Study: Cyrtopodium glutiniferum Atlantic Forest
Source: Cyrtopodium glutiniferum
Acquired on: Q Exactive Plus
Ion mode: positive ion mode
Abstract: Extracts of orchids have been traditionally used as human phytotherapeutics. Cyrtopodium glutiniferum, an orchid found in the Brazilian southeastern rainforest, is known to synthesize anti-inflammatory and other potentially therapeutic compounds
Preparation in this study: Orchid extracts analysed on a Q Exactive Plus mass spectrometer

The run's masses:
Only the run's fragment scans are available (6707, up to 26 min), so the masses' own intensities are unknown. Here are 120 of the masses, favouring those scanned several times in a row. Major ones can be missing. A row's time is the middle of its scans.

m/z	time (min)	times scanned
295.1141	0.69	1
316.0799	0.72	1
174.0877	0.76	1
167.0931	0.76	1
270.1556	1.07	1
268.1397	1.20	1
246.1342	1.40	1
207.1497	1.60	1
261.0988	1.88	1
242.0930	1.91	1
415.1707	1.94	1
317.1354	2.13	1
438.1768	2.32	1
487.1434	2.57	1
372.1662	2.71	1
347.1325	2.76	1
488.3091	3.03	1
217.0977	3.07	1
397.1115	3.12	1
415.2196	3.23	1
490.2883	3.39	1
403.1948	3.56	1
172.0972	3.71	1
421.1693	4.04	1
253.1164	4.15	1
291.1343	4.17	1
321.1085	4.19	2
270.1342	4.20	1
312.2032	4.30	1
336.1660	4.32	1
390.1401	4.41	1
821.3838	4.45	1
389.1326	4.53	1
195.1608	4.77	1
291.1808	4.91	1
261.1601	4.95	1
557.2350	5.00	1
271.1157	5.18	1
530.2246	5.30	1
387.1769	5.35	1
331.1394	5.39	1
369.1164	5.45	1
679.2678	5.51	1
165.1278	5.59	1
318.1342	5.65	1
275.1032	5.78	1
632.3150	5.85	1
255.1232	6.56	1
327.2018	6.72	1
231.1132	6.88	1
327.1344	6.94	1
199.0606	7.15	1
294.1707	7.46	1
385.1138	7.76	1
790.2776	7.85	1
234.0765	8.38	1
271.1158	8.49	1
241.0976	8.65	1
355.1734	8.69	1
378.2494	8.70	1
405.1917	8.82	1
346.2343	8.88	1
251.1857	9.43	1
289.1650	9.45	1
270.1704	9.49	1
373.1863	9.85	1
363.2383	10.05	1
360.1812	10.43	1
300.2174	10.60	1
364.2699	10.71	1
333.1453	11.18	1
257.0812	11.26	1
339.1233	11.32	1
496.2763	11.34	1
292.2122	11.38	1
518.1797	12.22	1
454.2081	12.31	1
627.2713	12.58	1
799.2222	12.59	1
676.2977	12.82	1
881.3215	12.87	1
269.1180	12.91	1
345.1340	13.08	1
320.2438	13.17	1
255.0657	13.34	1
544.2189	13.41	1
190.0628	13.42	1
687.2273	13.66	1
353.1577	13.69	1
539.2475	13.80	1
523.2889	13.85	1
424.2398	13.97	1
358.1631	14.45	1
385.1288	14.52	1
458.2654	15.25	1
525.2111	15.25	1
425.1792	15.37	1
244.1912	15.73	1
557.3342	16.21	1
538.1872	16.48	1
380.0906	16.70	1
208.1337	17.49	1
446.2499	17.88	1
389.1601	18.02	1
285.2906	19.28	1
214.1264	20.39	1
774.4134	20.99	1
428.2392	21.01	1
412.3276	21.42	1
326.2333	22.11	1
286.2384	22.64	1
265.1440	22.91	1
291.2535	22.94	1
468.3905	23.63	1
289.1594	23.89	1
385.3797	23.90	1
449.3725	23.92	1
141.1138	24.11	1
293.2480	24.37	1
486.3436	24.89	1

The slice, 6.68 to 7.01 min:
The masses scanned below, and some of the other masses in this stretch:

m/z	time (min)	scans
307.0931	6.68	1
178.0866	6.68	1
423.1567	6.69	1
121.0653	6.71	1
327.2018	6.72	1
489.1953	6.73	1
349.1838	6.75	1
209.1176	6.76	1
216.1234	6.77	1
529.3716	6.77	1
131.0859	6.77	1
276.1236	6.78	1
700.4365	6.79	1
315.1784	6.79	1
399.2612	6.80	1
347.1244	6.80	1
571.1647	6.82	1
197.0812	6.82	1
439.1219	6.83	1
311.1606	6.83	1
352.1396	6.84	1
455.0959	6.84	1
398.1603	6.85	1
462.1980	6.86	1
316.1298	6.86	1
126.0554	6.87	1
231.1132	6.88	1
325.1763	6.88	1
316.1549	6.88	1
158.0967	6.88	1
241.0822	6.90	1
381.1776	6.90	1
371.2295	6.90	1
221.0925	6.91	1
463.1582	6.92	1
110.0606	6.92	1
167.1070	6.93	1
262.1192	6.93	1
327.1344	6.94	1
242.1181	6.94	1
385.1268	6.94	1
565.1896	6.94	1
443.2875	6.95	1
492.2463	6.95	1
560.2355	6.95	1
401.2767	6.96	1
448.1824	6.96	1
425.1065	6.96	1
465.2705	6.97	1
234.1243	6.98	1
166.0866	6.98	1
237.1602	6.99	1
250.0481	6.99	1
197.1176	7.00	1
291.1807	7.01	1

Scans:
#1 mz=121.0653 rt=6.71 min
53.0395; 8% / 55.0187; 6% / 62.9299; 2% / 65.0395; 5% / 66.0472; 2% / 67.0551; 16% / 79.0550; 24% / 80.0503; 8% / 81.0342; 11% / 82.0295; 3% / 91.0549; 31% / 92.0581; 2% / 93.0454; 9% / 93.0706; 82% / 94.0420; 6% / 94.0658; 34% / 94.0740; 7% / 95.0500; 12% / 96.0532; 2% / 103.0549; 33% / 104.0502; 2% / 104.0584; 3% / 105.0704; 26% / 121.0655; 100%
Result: Ion formula C8H9O+; adduct and structure open.
Peak formulas, by exact mass:
121.0655 C8H9O+ (precursor)
103.0549 C8H7+
95.0500 C6H7O+
93.0706 C7H9+
91.0549 C7H7+
81.0342 C5H5O+
79.0550 C6H7+
67.0551 C5H7+
65.0395 C5H5+
55.0187 C3H3O+
53.0395 C4H5+

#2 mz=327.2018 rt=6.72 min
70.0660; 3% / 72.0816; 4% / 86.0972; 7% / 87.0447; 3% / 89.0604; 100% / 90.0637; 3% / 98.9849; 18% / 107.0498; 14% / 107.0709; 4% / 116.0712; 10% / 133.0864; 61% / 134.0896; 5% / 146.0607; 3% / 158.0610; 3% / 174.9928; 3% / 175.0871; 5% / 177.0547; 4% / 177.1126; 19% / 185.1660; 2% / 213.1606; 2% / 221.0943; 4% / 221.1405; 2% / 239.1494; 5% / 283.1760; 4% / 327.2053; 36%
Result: [M+H]+ of C14H30O8, probably heptaethylene glycol, OCCOCCOCCOCCOCCOCCOCCO. Class: Organooxygen compounds.
Chance of each structure for C14H30O8 [M+H]+:
heptaethylene glycol, OCCOCCOCCOCCOCCOCCOCCO (0.77)
something else (0.23)
Peak formulas, by exact mass:
327.2053 C14H31O8+ (precursor)
283.1760 C12H27O7+
239.1494 C10H23O6+ (*OCCOCCOCCOCCOCCO)
177.1126 C8H17O4+ (*CCOCCOCCOCCO)
133.0864 C6H13O3+ (*CCOCCOCCO)
107.0498 C7H7O+
89.0604 C4H9O2+ (*CCOCCO)

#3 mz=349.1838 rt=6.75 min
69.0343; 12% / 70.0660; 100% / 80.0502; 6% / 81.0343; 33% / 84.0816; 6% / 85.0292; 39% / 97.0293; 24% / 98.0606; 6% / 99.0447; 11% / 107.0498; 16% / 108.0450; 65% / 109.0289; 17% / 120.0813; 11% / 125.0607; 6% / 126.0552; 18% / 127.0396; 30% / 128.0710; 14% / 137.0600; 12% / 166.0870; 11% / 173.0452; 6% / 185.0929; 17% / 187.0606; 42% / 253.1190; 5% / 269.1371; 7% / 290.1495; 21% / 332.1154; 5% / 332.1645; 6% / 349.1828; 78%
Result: Appears at about the same time as scan 2, and the two masses fit one molecule, C14H30O8, as [M+H]+ there and [M+Na]+ here. Without that clue: Fragments with one fitting formula: 128.0710 C6H10NO2+, 127.0396 C6H7O3+, 126.0552 C6H8NO2+, 125.0607 C7H9O2+, 120.0813 C8H10N+, 109.0289 C6H5O2+, 108.0450 C6H6NO+, 107.0498 C7H7O+, 99.0447 C5H7O2+, 98.0606 C5H8NO+, 97.0293 C5H5O2+, 85.0292 C4H5O2+, 84.0816 C5H10N+, 81.0343 C5H5O+, 80.0502 C5H6N+, 69.0343 C4H5O+. No confident formula. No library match.

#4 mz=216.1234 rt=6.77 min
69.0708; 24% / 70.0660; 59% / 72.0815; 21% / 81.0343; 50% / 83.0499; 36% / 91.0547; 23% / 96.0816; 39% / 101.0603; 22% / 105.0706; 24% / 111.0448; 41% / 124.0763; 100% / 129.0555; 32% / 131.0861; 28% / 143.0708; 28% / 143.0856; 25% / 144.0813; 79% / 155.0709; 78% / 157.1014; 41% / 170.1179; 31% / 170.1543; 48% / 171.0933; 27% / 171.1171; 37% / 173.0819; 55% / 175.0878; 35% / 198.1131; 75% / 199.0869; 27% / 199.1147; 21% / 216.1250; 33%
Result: Ion C10H18NO4+, likely [M+H]+ of C10H17NO4; structure open.
Peak formulas, by exact mass:
216.1250 C10H18NO4+ (precursor)
198.1131 C10H16NO3+
173.0819 C8H13O4+
170.1179 C9H16NO2+
155.0709 C8H11O3+
144.0813 C10H10N+
143.0708 C7H11O3+
129.0555 C6H9O3+
124.0763 C7H10NO+
111.0448 C6H7O2+
105.0706 C8H9+
101.0603 C5H9O2+
96.0816 C6H10N+
91.0547 C7H7+
83.0499 C5H7O+
81.0343 C5H5O+
72.0815 C4H10N+
70.0660 C4H8N+
69.0708 C5H9+

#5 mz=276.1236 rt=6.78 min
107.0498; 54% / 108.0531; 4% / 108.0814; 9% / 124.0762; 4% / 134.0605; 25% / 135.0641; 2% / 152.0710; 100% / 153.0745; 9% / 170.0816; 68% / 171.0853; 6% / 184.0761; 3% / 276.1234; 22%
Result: Ion C15H18NO4+, likely [M+H]+ of C15H17NO4; structure open.
Peak formulas, by exact mass:
276.1234 C15H18NO4+ (precursor)
170.0816 C8H12NO3+
152.0710 C8H10NO2+
134.0605 C8H8NO+
108.0814 C7H10N+
107.0498 C7H7O+

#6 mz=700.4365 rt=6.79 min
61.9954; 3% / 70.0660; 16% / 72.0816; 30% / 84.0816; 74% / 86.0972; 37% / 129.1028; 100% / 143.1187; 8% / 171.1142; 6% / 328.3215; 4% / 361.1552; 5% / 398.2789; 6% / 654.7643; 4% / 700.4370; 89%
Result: Ion C31H58N9O9+, likely [M+H]+ of C31H57N9O9; structure open.
Peak formulas, by exact mass:
700.4370 C31H58N9O9+ (precursor)
398.2789 C19H36N5O4+
171.1142 C8H15N2O2+
143.1187 C7H15N2O+
129.1028 C6H13N2O+
86.0972 C5H12N+
84.0816 C5H10N+
72.0816 C4H10N+
70.0660 C4H8N+

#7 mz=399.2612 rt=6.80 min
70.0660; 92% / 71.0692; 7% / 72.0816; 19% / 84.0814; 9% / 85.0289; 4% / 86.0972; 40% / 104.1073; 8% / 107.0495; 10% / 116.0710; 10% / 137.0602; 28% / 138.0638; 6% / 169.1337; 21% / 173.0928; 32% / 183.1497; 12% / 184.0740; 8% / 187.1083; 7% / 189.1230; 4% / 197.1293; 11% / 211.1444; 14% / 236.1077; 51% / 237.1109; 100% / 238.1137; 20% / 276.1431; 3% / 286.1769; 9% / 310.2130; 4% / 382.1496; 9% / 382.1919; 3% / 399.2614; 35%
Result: Fragments with one fitting formula: 173.0928 C7H13N2O3+, 116.0710 C5H10NO2+, 107.0495 C7H7O+, 104.1073 C5H14NO+, 86.0972 C5H12N+, 84.0814 C5H10N+, 72.0816 C4H10N+, 70.0660 C4H8N+. Possible markers: 70.0660 (proline immonium). No confident formula. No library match.

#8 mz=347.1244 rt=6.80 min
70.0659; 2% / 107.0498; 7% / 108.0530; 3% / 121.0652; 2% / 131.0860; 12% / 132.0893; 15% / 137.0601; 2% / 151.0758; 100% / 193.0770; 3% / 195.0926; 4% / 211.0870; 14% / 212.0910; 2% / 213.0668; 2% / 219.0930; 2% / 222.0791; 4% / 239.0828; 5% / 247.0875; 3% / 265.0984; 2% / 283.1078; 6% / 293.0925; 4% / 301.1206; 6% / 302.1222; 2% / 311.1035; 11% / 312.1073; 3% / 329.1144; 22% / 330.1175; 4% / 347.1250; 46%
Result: Ion C17H19N2O6+, likely [M+H]+ of C17H18N2O6; structure open.
Peak formulas, by exact mass:
347.1250 C17H19N2O6+ (precursor)
329.1144 C17H17N2O5+
311.1035 C17H15N2O4+
301.1206 C16H17N2O4+
239.0828 C14H11N2O2+
211.0870 C13H11N2O+
195.0926 C13H11N2+
151.0758 C9H11O2+
131.0860 C10H11+
107.0498 C7H7O+

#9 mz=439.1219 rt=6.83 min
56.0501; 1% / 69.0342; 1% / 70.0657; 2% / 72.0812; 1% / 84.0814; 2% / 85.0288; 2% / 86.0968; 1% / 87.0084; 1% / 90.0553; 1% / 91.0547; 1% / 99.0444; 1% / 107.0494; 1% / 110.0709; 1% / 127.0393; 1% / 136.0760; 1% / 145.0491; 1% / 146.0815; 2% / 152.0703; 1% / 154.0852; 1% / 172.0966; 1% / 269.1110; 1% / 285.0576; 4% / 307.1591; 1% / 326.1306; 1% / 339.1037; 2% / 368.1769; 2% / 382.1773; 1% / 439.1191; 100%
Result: Fragments with one fitting formula: 146.0815 C6H12NO3+, 127.0393 C6H7O3+, 107.0494 C7H7O+, 99.0444 C5H7O2+, 91.0547 C7H7+, 90.0553 C3H8NO2+, 87.0084 C3H3O3+, 86.0968 C5H12N+, 85.0288 C4H5O2+, 84.0814 C5H10N+, 72.0812 C4H10N+, 70.0657 C4H8N+, 69.0342 C4H5O+, 56.0501 C3H6N+. Possible markers: 91.0547 (benzyl or tropylium), 86.0968 (leucine or isoleucine immonium), 84.0814 (lysine or pipecolate immonium). No confident formula. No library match.

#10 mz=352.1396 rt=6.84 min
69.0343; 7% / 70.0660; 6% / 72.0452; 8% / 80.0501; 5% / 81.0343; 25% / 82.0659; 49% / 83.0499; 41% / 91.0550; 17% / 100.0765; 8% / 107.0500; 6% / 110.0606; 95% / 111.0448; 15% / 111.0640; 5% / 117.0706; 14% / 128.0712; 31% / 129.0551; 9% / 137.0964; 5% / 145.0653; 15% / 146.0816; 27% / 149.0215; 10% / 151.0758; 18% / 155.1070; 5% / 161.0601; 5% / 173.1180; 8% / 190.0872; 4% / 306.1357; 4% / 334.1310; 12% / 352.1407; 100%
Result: Ion formula probably C17H22NO7+.
Peak formulas, by exact mass:
352.1407 C17H22NO7+ (precursor)
334.1310 C17H20NO6+
306.1357 C16H20NO5+
173.1180 C9H17O3+
161.0601 C10H9O2+
155.1070 C9H15O2+
151.0758 C9H11O2+
146.0816 C6H12NO3+
145.0653 C10H9O+
137.0964 C9H13O+
129.0551 C6H9O3+
128.0712 C6H10NO2+
117.0706 C9H9+
111.0448 C6H7O2+
110.0606 C6H8NO+
107.0500 C7H7O+
100.0765 C5H10NO+
91.0550 C7H7+
83.0499 C5H7O+
82.0659 C5H8N+
81.0343 C5H5O+
80.0501 C5H6N+
72.0452 C3H6NO+
70.0660 C4H8N+
69.0343 C4H5O+

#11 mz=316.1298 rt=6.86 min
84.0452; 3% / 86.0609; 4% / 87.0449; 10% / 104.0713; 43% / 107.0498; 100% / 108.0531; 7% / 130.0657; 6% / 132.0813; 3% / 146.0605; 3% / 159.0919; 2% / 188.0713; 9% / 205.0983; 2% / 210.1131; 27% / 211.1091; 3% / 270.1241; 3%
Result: Ion C16H18N3O4+, likely [M+H]+ of C16H17N3O4; structure open.
Peak formulas, by exact mass:
188.0713 C11H10NO2+
130.0657 C9H8N+
107.0498 C7H7O+
104.0713 C4H10NO2+
87.0449 C4H7O2+
86.0609 C4H8NO+

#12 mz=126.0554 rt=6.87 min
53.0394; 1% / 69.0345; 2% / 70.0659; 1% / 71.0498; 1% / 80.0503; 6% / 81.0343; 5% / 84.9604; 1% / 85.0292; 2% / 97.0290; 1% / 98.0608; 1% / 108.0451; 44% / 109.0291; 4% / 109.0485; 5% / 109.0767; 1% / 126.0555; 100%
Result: Ion formula C6H8NO2+; adduct and structure open.
Peak formulas, by exact mass:
126.0555 C6H8NO2+ (precursor)
109.0291 C6H5O2+
108.0451 C6H6NO+
85.0292 C4H5O2+
81.0343 C5H5O+
80.0503 C5H6N+

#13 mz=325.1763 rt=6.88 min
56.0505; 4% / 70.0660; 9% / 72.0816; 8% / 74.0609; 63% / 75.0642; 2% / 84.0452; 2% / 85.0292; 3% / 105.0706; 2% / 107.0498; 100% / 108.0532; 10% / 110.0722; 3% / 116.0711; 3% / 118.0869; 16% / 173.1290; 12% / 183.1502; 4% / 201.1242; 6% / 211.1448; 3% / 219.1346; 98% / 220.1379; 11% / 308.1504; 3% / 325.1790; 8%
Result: Ion C16H25N2O5+, likely [M+H]+ of C16H24N2O5; structure open.
Peak formulas, by exact mass:
325.1790 C16H25N2O5+ (precursor)
219.1346 C9H19N2O4+
201.1242 C9H17N2O3+
183.1502 C10H19N2O+
173.1290 C8H17N2O2+
118.0869 C5H12NO2+
107.0498 C7H7O+
74.0609 C3H8NO+
72.0816 C4H10N+
70.0660 C4H8N+

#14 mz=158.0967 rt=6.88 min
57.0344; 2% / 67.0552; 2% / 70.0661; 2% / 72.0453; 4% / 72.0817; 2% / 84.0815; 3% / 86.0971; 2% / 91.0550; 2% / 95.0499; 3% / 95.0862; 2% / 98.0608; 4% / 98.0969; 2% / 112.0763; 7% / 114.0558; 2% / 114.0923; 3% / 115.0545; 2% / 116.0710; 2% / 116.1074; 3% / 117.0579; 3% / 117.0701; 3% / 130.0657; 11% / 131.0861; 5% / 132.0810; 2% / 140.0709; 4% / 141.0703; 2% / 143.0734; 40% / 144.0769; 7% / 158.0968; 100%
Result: Ion formula C11H12N+; adduct and structure open. Possibly formed in the source.
Peak formulas, by exact mass:
158.0968 C11H12N+ (precursor)
143.0734 C10H9N+•
141.0703 C11H9+
132.0810 C9H10N+
131.0861 C10H11+
130.0657 C9H8N+
117.0701 C9H9+
115.0545 C9H7+
91.0550 C7H7+
70.0661 C4H8N+
67.0552 C5H7+

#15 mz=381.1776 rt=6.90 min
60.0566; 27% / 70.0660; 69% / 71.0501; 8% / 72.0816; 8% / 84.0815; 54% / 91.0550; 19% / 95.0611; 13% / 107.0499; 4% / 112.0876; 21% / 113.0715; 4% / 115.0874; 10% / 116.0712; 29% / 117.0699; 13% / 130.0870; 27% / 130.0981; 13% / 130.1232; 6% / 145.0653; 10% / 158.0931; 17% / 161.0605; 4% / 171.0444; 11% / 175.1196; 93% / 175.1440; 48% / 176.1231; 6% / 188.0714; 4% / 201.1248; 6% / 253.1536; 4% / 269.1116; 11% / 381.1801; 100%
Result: Ion C17H25N4O6+, likely [M+H]+ of C17H24N4O6; structure open. Class: Carboxylic acids and derivatives. This scan alone may not settle the call.
Chance of each structure for C17H24N4O6 [M+H]+:
N=C(N)NCCCC(NC(=O)CC(O)(Cc1ccccc1)C(=O)O)C(=O)O (in silico) (0.12)
something else (0.88)
Peak formulas, by exact mass:
381.1801 C17H25N4O6+ (precursor)
201.1248 C9H17N2O3+
188.0714 C11H10NO2+
175.1196 C6H15N4O2+
171.0444 C11H7O2+
161.0605 C10H9O2+
158.0931 C6H12N3O2+
145.0653 C10H9O+
130.1232 C7H16NO+
130.0981 C5H12N3O+
130.0870 C6H12NO2+
117.0699 C9H9+
116.0712 C5H10NO2+
115.0874 C5H11N2O+
113.0715 C5H9N2O+
112.0876 C5H10N3+
107.0499 C7H7O+
95.0611 C5H7N2+
91.0550 C7H7+
84.0815 C5H10N+
72.0816 C4H10N+
71.0501 C4H7O+
70.0660 C4H8N+

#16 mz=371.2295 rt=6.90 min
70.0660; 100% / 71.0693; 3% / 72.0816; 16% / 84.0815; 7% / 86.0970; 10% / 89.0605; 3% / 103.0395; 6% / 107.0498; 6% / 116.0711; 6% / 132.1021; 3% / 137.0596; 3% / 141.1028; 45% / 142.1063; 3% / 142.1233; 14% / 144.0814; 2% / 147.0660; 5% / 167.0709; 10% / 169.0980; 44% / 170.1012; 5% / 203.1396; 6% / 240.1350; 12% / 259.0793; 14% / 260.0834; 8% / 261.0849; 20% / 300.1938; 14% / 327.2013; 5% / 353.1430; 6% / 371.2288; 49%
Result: Ion C17H31N4O5+, likely [M+H]+ of C17H30N4O5; structure open. Class: Polypeptides.
Chance of each structure for C17H30N4O5 [M+H]+:
CC(C)CC(NC(=O)C(C)NC(=O)C1CCCN1C(=O)C(C)N)C(=O)O (in silico) (0.07)
CCC(C)C(NC(=O)C(C)NC(=O)C1CCCN1C(=O)C(C)N)C(=O)O (in silico) (0.07)
something else (0.86)
Peak formulas, by exact mass:
371.2288 C17H31N4O5+ (precursor)
300.1938 C14H26N3O4+
240.1350 C11H18N3O3+
203.1396 C9H19N2O3+
169.0980 C8H13N2O2+
167.0709 C9H11O3+
147.0660 C6H11O4+
142.1233 C8H16NO+
141.1028 C7H13N2O+
116.0711 C5H10NO2+
107.0498 C7H7O+
103.0395 C4H7O3+
86.0970 C5H12N+
84.0815 C5H10N+
72.0816 C4H10N+
70.0660 C4H8N+

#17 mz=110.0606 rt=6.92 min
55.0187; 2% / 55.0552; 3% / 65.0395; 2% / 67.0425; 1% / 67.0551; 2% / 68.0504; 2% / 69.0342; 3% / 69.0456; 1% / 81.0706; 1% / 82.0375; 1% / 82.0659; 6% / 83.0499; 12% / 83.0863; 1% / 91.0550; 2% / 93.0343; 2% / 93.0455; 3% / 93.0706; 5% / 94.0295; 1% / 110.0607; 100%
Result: Ion formula C6H8NO+; adduct and structure open.
Peak formulas, by exact mass:
110.0607 C6H8NO+ (precursor)
94.0295 C5H4NO+
93.0343 C6H5O+
83.0499 C5H7O+
82.0659 C5H8N+
69.0342 C4H5O+
68.0504 C4H6N+
67.0551 C5H7+
65.0395 C5H5+
55.0552 C4H7+
55.0187 C3H3O+

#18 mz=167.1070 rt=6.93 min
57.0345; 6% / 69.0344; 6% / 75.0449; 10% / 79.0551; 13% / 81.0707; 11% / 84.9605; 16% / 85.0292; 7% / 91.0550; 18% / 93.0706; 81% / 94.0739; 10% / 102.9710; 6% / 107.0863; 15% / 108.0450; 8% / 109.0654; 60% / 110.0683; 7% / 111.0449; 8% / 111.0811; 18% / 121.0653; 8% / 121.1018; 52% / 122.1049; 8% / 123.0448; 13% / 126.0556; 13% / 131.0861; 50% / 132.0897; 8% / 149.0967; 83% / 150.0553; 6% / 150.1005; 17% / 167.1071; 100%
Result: Ion formula C10H15O2+; adduct and structure open. Possibly formed in the source.
Peak formulas, by exact mass:
167.1071 C10H15O2+ (precursor)
149.0967 C10H13O+
131.0861 C10H11+
123.0448 C7H7O2+
121.1018 C9H13+
121.0653 C8H9O+
111.0811 C7H11O+
111.0449 C6H7O2+
109.0654 C7H9O+
107.0863 C8H11+
93.0706 C7H9+
91.0550 C7H7+
85.0292 C4H5O2+
81.0707 C6H9+
79.0551 C6H7+
75.0449 C3H7O2+
69.0344 C4H5O+
57.0345 C3H5O+

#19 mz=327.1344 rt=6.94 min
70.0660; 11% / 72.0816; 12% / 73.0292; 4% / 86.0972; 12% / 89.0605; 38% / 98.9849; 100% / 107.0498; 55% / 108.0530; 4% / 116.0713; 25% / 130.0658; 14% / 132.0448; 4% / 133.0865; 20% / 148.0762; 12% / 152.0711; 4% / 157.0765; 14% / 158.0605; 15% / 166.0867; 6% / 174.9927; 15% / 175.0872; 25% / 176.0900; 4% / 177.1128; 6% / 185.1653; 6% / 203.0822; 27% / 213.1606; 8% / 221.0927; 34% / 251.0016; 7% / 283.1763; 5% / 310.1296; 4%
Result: Ion C18H19N2O4+, likely [M+H]+ of C18H18N2O4; structure open.
Peak formulas, by exact mass:
221.0927 C11H13N2O3+
203.0822 C11H11N2O2+
175.0872 C10H11N2O+
166.0867 C9H12NO2+
158.0605 C10H8NO+
157.0765 C10H9N2+
148.0762 C9H10NO+
132.0448 C8H6NO+
130.0658 C9H8N+
116.0713 C5H10NO2+
107.0498 C7H7O+
86.0972 C5H12N+
72.0816 C4H10N+
70.0660 C4H8N+

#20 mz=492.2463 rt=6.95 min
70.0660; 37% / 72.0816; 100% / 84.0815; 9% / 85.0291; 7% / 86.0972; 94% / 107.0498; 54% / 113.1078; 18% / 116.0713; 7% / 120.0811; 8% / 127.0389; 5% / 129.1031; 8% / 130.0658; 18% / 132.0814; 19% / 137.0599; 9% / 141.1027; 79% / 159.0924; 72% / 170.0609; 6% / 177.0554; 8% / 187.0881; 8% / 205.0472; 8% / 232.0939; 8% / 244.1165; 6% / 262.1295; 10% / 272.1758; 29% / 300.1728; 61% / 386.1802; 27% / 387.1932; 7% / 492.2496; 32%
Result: Ion C23H34N5O7+, likely [M+H]+ of C23H33N5O7; structure open. Class: Polypeptides.
Chance of each structure for C23H33N5O7 [M+H]+:
CCC(C)C(N)C(=O)NC(Cc1c[nH]c2ccccc12)C(=O)NC(CO)C(=O)NC(CO)C(=O)O (in silico) (0.17)
something else (0.83)
Peak formulas, by exact mass:
492.2496 C23H34N5O7+ (precursor)
387.1932 C21H27N2O5+
300.1728 C17H22N3O2+
262.1295 C11H20NO6+
232.0939 C8H14N3O5+
205.0472 C6H9N2O6+
187.0881 C11H11N2O+
177.0554 C10H9O3+
170.0609 C11H8NO+
159.0924 C10H11N2+
141.1027 C7H13N2O+
137.0599 C8H9O2+
132.0814 C9H10N+
130.0658 C9H8N+
129.1031 C6H13N2O+
127.0389 C6H7O3+
120.0811 C8H10N+
116.0713 C5H10NO2+
113.1078 C6H13N2+
107.0498 C7H7O+
86.0972 C5H12N+
85.0291 C4H5O2+
84.0815 C5H10N+
72.0816 C4H10N+
70.0660 C4H8N+

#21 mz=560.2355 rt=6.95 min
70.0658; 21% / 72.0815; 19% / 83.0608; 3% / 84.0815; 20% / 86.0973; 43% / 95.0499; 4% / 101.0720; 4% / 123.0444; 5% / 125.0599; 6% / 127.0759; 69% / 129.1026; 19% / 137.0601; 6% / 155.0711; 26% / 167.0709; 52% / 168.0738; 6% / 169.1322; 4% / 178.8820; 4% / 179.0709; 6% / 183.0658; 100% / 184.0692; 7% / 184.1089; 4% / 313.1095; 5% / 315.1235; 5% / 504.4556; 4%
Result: Ion formula C25H38NO13+; adduct and structure open.
Peak formulas, by exact mass:
183.0658 C9H11O4+
179.0709 C10H11O3+
167.0709 C9H11O3+
155.0711 C8H11O3+
137.0601 C8H9O2+
127.0759 C7H11O2+
125.0599 C7H9O2+
123.0444 C7H7O2+
95.0499 C6H7O+

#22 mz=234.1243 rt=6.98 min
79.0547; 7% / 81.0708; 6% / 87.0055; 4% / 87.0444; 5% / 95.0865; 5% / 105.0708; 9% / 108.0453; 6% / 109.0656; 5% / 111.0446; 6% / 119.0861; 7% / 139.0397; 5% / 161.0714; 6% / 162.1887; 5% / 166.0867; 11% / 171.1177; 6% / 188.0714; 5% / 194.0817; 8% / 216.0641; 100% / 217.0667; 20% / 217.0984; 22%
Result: Mass differences fit NH3 to 217.0984. Fragments with one fitting formula: 171.1177 C13H15+, 161.0714 C9H9N2O+, 119.0861 C9H11+, 111.0446 C6H7O2+, 109.0656 C7H9O+, 108.0453 C6H6NO+, 105.0708 C8H9+, 95.0865 C7H11+, 79.0547 C6H7+. No confident formula. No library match.

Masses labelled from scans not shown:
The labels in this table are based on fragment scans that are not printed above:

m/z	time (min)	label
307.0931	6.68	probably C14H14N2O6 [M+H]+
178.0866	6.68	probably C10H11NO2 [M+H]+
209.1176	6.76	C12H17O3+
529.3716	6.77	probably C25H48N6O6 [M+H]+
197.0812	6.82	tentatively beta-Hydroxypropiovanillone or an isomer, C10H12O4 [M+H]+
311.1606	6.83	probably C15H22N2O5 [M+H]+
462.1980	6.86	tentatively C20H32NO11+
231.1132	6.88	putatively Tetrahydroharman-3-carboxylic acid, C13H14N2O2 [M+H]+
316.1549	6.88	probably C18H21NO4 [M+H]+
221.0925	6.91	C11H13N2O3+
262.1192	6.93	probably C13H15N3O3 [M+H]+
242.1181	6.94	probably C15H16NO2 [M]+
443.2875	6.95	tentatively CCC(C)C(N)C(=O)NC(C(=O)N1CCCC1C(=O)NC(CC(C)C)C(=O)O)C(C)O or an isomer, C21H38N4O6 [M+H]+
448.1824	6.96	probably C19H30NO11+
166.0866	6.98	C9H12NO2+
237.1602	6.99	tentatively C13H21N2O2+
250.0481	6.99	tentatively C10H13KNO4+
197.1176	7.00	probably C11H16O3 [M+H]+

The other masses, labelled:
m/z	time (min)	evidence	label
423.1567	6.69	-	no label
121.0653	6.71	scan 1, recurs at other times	C8H9O+ (perhaps background, or a peak's tail)
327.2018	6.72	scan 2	likely heptaethylene glycol, C14H30O8 [M+H]+, usually a lab contaminant
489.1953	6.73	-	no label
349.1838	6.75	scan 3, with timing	probably [M+Na]+ of the molecule that gives 327.2018 (likely heptaethylene glycol), usually a lab contaminant
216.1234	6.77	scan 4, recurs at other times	probably C10H17NO4 [M+H]+ (perhaps background, or a peak's tail)
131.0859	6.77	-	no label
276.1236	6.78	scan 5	probably C15H17NO4 [M+H]+
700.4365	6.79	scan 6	probably C31H57N9O9 [M+H]+
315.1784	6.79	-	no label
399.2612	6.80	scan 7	no label
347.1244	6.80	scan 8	probably C17H18N2O6 [M+H]+
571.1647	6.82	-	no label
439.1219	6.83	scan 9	no label
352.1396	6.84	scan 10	tentatively C17H22NO7+
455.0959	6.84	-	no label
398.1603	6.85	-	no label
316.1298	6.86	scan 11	probably C16H17N3O4 [M+H]+
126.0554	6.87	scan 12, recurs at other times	C6H8NO2+ (perhaps background, or a peak's tail)
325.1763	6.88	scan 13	probably C16H24N2O5 [M+H]+
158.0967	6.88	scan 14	C11H12N+
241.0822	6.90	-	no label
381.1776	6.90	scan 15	probably C17H24N4O6 [M+H]+
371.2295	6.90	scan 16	probably C17H30N4O5 [M+H]+
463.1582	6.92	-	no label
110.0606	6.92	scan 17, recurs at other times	C6H8NO+ (perhaps background, or a peak's tail)
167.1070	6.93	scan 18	C10H15O2+
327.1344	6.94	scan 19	probably C18H18N2O4 [M+H]+
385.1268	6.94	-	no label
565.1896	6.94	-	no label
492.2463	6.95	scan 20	probably C23H33N5O7 [M+H]+
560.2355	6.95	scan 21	C25H38NO13+
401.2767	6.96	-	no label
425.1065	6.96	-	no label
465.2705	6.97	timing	probably [M+Na]+ of the molecule that gives 443.2875 (C21H38N4O6)
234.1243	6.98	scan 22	no label
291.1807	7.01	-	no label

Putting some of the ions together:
- At 6.72 min, 2 masses probably come from one molecule, likely heptaethylene glycol (C14H30O8), usually a lab contaminant: 327.2018 [M+H]+ and 349.1838 [M+Na]+.
- At 6.95 min, 2 masses probably come from one molecule, tentatively CCC(C)C(N)C(=O)NC(C(=O)N1CCCC1C(=O)NC(CC(C)C)C(=O)O)C(C)O or an isomer (C21H38N4O6): 443.2875 [M+H]+ and 465.2705 [M+Na]+.